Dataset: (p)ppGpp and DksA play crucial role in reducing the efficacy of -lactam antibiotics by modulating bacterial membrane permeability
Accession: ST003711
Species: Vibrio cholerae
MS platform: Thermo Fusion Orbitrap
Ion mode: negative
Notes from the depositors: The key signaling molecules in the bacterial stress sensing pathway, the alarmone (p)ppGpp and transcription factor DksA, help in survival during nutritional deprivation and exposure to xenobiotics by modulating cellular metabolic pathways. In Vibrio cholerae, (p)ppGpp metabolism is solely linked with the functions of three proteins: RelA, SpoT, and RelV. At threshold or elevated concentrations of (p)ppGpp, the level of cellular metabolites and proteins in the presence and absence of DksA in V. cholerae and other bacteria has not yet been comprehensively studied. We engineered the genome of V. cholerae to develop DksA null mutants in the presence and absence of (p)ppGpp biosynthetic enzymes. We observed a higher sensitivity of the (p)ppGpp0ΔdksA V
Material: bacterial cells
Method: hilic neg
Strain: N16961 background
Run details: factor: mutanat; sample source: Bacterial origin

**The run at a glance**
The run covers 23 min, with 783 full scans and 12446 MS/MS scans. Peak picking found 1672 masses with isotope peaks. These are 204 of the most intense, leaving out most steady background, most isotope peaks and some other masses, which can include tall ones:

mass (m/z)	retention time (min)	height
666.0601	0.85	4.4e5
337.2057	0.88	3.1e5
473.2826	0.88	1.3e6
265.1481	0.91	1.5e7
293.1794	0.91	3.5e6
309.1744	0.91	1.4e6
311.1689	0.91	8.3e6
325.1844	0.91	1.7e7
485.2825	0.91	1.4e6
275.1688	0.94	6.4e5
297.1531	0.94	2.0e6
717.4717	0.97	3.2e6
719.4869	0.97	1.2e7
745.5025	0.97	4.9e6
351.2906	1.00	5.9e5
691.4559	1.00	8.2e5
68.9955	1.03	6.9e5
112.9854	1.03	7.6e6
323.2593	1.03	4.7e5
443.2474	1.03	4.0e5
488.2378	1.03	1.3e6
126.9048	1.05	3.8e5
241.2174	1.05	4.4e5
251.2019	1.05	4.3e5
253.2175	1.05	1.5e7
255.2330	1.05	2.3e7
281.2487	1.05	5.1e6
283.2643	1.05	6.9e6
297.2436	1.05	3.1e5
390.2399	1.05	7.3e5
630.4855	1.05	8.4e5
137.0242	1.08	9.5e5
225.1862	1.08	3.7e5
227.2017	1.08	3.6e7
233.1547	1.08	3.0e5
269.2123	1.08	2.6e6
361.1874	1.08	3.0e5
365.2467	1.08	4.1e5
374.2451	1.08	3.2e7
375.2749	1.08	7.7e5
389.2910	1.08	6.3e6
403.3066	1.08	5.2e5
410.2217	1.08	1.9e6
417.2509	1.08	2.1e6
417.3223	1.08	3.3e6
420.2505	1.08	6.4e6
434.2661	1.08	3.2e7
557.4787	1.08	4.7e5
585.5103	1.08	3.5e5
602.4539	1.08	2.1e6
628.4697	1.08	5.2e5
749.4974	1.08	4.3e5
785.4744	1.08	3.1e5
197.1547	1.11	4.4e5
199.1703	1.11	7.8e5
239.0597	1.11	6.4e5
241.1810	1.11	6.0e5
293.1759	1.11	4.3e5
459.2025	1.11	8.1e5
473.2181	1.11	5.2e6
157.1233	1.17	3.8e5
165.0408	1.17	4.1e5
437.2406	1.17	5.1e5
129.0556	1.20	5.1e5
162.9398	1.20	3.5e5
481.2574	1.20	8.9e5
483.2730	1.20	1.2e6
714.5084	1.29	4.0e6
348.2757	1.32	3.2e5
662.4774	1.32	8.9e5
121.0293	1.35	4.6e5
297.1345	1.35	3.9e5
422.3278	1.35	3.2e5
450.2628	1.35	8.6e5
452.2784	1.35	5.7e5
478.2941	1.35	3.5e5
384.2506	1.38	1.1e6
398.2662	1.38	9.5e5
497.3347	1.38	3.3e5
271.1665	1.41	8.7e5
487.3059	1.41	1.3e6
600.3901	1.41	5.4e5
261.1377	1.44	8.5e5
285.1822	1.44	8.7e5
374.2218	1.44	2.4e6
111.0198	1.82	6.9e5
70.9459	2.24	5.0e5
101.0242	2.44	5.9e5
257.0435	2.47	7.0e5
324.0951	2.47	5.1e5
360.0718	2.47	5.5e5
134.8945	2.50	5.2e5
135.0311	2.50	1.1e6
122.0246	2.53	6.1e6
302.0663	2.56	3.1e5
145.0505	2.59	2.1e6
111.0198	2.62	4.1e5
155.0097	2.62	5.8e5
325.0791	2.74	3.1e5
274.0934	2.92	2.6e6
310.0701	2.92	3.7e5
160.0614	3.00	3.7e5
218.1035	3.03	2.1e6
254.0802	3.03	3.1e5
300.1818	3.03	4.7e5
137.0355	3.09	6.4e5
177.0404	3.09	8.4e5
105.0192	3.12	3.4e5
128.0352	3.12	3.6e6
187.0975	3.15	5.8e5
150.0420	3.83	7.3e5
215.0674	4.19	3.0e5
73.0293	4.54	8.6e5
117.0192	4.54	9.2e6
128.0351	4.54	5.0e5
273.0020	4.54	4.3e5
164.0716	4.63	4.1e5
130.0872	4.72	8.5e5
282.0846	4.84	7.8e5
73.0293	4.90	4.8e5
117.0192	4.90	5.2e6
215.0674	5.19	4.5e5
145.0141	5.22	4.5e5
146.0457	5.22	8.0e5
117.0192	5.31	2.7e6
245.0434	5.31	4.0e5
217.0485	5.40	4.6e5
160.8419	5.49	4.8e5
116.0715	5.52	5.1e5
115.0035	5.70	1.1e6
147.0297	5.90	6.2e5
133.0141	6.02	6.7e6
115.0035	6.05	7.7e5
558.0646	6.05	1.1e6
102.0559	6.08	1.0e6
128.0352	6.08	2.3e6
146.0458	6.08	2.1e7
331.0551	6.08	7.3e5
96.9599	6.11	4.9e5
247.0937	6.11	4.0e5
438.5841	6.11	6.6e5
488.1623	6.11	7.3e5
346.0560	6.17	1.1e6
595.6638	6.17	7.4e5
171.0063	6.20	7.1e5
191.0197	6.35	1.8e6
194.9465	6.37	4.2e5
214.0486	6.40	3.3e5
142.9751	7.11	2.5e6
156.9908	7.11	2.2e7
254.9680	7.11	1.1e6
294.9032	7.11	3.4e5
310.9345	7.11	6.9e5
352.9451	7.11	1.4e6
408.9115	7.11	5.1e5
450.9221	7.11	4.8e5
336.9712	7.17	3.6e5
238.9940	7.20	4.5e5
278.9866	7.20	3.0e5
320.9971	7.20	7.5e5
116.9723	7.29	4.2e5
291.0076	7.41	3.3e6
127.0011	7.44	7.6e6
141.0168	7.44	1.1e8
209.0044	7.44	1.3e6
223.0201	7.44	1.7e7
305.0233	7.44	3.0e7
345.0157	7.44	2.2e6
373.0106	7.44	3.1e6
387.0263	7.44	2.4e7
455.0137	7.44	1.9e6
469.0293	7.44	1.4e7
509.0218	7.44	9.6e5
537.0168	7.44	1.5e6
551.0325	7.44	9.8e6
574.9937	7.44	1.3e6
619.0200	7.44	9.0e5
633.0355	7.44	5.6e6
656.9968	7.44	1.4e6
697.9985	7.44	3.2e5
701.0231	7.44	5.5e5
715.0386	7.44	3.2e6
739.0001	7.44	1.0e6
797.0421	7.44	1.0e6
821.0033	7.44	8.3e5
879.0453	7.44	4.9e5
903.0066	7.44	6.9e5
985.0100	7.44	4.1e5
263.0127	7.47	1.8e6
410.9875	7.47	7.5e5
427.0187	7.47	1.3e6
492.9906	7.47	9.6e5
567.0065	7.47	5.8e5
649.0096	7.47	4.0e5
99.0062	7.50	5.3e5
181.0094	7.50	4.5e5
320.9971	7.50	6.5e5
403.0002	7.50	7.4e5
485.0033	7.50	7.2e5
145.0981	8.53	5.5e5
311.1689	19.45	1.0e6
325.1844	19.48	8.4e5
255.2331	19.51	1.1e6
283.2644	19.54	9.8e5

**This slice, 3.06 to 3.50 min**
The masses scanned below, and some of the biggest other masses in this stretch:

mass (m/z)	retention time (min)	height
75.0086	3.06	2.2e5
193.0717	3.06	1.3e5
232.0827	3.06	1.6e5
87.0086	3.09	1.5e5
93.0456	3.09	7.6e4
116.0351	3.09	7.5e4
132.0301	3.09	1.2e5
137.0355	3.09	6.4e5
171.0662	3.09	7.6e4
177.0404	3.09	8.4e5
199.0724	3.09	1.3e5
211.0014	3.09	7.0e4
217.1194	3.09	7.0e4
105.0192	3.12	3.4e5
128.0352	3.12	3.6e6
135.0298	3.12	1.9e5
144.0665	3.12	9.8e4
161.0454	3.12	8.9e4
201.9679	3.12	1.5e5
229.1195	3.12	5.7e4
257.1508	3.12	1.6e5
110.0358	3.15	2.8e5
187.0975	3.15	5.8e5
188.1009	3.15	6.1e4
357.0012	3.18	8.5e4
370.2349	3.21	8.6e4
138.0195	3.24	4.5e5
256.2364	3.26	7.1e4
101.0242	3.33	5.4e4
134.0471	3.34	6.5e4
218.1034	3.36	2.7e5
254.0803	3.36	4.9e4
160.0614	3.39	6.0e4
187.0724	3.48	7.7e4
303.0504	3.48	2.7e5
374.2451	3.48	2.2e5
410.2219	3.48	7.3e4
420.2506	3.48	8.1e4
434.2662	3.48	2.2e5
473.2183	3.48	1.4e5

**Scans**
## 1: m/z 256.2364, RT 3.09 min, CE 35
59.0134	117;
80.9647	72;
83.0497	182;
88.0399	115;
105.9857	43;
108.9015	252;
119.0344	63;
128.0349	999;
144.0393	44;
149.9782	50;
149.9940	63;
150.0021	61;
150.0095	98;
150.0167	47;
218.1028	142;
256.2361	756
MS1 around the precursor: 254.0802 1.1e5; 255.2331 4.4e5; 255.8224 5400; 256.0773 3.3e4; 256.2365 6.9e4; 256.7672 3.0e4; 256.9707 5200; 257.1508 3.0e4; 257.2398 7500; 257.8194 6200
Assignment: Ion formula C16H31O2-; adduct and structure open. The selected precursor is its M+1 isotope peak. The spectrum may be mixed.

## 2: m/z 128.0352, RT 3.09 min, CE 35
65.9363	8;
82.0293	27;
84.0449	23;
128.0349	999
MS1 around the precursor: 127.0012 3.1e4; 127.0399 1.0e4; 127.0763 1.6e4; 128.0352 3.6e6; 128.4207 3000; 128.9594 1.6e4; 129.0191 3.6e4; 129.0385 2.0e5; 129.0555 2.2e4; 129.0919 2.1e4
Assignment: Ion formula C5H6NO3-; adduct and structure open. Estimated probability 1.00.
Annotated peaks: 82.0293 = C4H4NO- (loss of CH2O2); 84.0449 = C4H6NO- (loss of CO2); 128.0349 = precursor

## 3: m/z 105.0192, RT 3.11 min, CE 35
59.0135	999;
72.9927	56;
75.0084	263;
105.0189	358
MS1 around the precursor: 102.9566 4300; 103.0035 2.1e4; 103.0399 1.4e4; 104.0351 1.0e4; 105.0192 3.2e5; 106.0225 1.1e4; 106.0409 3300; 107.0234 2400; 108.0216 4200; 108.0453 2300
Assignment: Ion formula C3H5O4-; adduct and structure open. Estimated probability 1.00.
Annotated peaks: 59.0135 = C2H3O2- (loss of CH2O2); 72.9927 = C2HO3- (loss of CH4O); 75.0084 = C2H3O3- (loss of CH2O); 105.0189 = precursor

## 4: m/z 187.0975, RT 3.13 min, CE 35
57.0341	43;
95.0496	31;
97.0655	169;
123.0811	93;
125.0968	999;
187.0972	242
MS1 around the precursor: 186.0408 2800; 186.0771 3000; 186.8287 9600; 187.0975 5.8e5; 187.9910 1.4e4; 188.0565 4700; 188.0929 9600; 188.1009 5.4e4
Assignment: C9H16O4, seen as [M-H]-. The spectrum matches Azelaic acid, O=C(O)CCCCCCCC(=O)O (MSI level 2). Shorthand FA 9:1;O2.
Annotated peaks: 57.0341 = C3H5O-; 95.0496 = C6H7O- (loss of C3H8O3); 97.0655 = C6H9O- (loss of C3H6O3); 123.0811 = C8H11O- (loss of CH2O2 + H2O); 125.0968 = C8H13O- (loss of CH2O3); 187.0972 = precursor

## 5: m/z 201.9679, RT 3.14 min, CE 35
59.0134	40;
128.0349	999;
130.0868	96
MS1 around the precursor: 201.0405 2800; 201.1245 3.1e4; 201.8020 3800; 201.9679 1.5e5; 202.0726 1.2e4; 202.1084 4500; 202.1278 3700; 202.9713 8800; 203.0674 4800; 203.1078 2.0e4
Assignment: No formula scored well. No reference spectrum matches.

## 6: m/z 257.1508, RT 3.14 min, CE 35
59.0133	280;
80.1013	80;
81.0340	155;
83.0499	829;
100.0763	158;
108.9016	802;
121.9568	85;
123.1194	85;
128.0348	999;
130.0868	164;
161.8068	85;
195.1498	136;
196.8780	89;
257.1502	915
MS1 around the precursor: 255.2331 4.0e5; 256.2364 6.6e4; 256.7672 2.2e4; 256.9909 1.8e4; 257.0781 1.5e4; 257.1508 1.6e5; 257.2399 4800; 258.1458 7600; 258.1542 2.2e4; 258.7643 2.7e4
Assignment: Ion formula C12H21N2O4-; adduct and structure open. Estimated probability 0.95.
Annotated peaks: 59.0133 = C2H3O2-; 81.0340 = C5H5O-; 83.0499 = C5H7O-; 100.0763 = C5H10NO-; 128.0348 = C5H6NO3-; 130.0868 = C6H12NO2-; 195.1498 = C11H19N2O- (loss of CH2O3); 257.1502 = precursor

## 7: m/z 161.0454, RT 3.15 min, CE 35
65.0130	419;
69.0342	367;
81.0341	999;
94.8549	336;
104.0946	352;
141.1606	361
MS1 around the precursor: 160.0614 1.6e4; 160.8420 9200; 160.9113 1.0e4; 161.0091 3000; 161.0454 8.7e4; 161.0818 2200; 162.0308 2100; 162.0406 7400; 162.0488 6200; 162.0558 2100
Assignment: Ion formula probably C6H9O5-.

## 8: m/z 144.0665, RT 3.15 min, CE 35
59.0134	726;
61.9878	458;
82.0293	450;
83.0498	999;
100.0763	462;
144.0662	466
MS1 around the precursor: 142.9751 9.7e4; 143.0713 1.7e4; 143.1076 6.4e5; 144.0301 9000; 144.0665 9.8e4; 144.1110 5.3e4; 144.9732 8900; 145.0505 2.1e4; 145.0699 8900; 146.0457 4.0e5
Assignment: Ion formula C6H10NO3-; adduct and structure open. Estimated probability 0.95.
Annotated peaks: 59.0134 = C2H3O2- (loss of C4H7NO); 82.0293 = C4H4NO- (loss of C2H6O2); 83.0498 = C5H7O- (loss of CH3NO2); 100.0763 = C5H10NO- (loss of CO2); 144.0662 = precursor

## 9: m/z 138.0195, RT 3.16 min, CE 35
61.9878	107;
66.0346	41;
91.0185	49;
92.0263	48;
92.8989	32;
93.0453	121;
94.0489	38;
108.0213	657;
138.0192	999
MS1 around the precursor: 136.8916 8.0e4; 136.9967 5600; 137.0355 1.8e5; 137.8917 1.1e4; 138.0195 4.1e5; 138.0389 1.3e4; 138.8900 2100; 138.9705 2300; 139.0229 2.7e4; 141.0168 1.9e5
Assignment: Ion formula C6H4NO3-; adduct and structure open.

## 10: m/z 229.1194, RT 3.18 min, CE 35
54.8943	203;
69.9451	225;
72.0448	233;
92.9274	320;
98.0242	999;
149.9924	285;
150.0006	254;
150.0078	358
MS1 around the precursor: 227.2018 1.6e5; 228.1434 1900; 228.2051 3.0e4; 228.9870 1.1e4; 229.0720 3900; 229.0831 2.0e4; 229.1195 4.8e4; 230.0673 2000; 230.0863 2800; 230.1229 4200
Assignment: Ion formula C10H17N2O4-; adduct and structure open. A better scan would help confirm this. Much of the strong signal is not assigned to this ion.

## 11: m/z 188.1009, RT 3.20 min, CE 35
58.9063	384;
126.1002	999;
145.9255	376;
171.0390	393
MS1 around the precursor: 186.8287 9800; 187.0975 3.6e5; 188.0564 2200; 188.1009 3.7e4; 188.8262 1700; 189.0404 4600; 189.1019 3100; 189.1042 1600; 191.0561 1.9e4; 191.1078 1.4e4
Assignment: Ion formula C9H15O4-; adduct and structure open. The selected precursor is its M+1 isotope peak.

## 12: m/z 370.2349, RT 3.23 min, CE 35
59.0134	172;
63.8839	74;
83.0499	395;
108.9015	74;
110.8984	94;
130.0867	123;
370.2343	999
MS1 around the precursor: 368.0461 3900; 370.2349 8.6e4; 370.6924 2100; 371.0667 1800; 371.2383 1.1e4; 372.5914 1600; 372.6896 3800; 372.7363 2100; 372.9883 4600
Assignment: Ranked ion formulas (unconfirmed): C18H32N3O5- 0.72. Top candidate: [M-H]- of C18H33N3O5. Under C18H32N3O5-: peaks explained: 130.0867 C6H12NO2-, 83.0499 C5H7O-, 59.0134 C2H3O2-. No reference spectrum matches.

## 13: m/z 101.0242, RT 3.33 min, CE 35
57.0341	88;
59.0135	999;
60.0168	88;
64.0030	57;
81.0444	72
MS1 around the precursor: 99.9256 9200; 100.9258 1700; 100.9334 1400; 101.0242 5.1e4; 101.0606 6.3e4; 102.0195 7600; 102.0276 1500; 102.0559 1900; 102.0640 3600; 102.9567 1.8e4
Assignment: Ion C4H5O3-, likely [M-H]- of C4H6O3; structure open. Estimated probability 0.95.
Candidates for C4H6O3 [M-H]-, with the chance of each: 3-hydroxybut-3-enoic Acid, C=C(O)CC(=O)O 10%; Acetic anhydride, CC(=O)OC(C)=O 4%; none of these 86%
Annotated peaks: 57.0341 = C3H5O- (loss of CO2); 59.0135 = C2H3O2- (loss of C2H2O)

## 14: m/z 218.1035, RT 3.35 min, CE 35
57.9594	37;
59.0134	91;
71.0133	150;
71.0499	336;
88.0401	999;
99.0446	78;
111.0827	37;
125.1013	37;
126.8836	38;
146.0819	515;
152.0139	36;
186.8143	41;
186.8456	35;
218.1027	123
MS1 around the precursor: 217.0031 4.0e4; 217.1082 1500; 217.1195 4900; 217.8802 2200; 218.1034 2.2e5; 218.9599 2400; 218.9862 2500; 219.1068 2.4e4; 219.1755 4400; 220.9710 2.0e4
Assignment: pantothenic acid, C9H17NO5, [M-H]-, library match (level 2). SMILES CC(C)(CO)C(O)C(=O)NCCC(=O)O.
Annotated peaks: 59.0134 = C2H3O2- acetate or sugar cross-ring ion; 71.0133 = C3H3O2-; 71.0499 = C4H7O- from *C(C)(C)CO; 88.0401 = C3H6NO2-; 99.0446 = C5H7O2-; 146.0819 = C6H12NO3- from *NC(=O)C(O)C(C)(C)CO; 218.1027 = precursor

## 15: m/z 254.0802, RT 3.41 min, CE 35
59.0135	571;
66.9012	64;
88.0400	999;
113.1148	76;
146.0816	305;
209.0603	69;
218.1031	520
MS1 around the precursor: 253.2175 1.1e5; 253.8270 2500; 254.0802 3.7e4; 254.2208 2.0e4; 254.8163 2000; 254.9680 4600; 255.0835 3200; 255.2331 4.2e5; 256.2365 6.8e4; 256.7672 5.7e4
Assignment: Appears at about the same time as scan 14, and together they fit one molecule, C9H17NO5, as [M-H]- there and [M+Cl]- here. [M+Cl]- of C9H17NO5; best candidate, uncertain: pantothenic acid, CC(C)(CO)C(O)C(=O)NCCC(=O)O. Estimated probability 0.60.
Candidates for C9H17NO5 [M+Cl]-, with the chance of each: pantothenic acid, CC(C)(CO)C(O)C(=O)NCCC(=O)O 60%; CC(=O)OCC(C)(C)C(O)C(=O)NCO (in silico) 3%; none of these 37%
Annotated peaks: 59.0135 = C2H3O2-; 88.0400 = C3H6NO2-; 146.0816 = C6H12NO3-; 218.1031 = C9H16NO5- (loss of HCl)

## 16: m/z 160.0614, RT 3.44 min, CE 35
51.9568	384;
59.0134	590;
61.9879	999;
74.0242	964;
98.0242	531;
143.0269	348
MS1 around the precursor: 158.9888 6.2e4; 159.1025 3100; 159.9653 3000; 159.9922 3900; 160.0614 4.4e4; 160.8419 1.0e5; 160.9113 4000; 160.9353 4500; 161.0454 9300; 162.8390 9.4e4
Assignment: Ion formula C6H10NO4-; adduct and structure open. Estimated probability 1.00. Likely class: Carboxylic acids and derivatives.
Annotated peaks: 59.0134 = C2H3O2-; 74.0242 = C2H4NO2- (loss of C4H6O2); 98.0242 = C4H4NO2- (loss of C2H6O2)

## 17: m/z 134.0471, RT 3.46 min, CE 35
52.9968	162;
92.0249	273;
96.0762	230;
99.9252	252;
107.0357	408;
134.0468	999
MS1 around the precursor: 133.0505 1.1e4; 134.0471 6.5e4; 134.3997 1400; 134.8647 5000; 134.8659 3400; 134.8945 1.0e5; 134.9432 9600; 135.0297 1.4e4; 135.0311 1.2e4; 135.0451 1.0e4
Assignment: Ion formula C5H4N5-; adduct and structure open. Estimated probability 1.00.
Annotated peaks: 92.0249 = C4H2N3- (loss of CH2N2); 107.0357 = C4H3N4- (loss of HCN); 134.0468 = precursor

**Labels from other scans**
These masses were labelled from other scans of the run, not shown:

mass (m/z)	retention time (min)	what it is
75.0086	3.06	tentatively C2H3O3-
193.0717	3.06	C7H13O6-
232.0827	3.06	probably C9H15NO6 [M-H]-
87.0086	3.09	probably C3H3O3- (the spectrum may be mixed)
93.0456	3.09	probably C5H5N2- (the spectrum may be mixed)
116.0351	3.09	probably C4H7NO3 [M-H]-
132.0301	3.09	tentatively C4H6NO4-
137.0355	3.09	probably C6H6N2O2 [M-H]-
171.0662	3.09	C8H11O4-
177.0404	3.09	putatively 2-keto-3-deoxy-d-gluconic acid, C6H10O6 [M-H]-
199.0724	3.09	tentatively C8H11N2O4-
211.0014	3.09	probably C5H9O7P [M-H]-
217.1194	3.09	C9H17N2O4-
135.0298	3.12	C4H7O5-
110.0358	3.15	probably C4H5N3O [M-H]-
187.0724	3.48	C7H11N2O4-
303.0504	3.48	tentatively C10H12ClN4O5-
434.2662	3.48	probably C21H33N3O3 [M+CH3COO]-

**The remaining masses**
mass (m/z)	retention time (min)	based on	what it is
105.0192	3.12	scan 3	C3H5O4-
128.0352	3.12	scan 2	C5H6NO3-
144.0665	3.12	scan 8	C6H10NO3-
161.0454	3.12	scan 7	tentatively C6H9O5-
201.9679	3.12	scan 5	unassigned
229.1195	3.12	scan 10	probably C10H17N2O4- (the spectrum may be mixed)
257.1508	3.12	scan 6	C12H21N2O4-
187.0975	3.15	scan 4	putatively Azelaic acid, C9H16O4 [M-H]-
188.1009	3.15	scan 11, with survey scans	probably an isotope peak of 187.0975
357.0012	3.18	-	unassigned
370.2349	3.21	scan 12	unassigned
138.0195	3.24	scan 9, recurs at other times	probably C6H4NO3- (perhaps background, or a peak's tail)
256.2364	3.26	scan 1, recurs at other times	perhaps an isotope peak of C16H31O2- (perhaps background, or a peak's tail)
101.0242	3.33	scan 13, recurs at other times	probably C4H6O3 [M-H]- (perhaps background, or a peak's tail)
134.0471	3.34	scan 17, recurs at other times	C5H4N5- (perhaps background, or a peak's tail)
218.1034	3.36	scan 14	putatively pantothenic acid, C9H17NO5 [M-H]-
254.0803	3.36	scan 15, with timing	probably [M+Cl]- of the molecule that gives 218.1034 (putatively pantothenic acid)
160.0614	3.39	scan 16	C6H10NO4-
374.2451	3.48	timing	probably [M-H]- of the molecule that gives 434.2662 (C21H33N3O3)
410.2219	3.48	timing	probably [M+Cl]- of the molecule that gives 434.2662 (C21H33N3O3)
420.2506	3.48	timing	probably [M+HCOO]- of the molecule that gives 434.2662 (C21H33N3O3)
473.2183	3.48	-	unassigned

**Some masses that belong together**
- At 3.36 min, 2 masses probably come from one molecule, putatively pantothenic acid (C9H17NO5): 218.1034 [M-H]- and 254.0803 [M+Cl]-.
- At 3.48 min, 4 masses probably come from one molecule, C21H33N3O3: 434.2662 [M+CH3COO]-, 374.2451 [M-H]-, 420.2506 [M+HCOO]- and 410.2219 [M+Cl]-.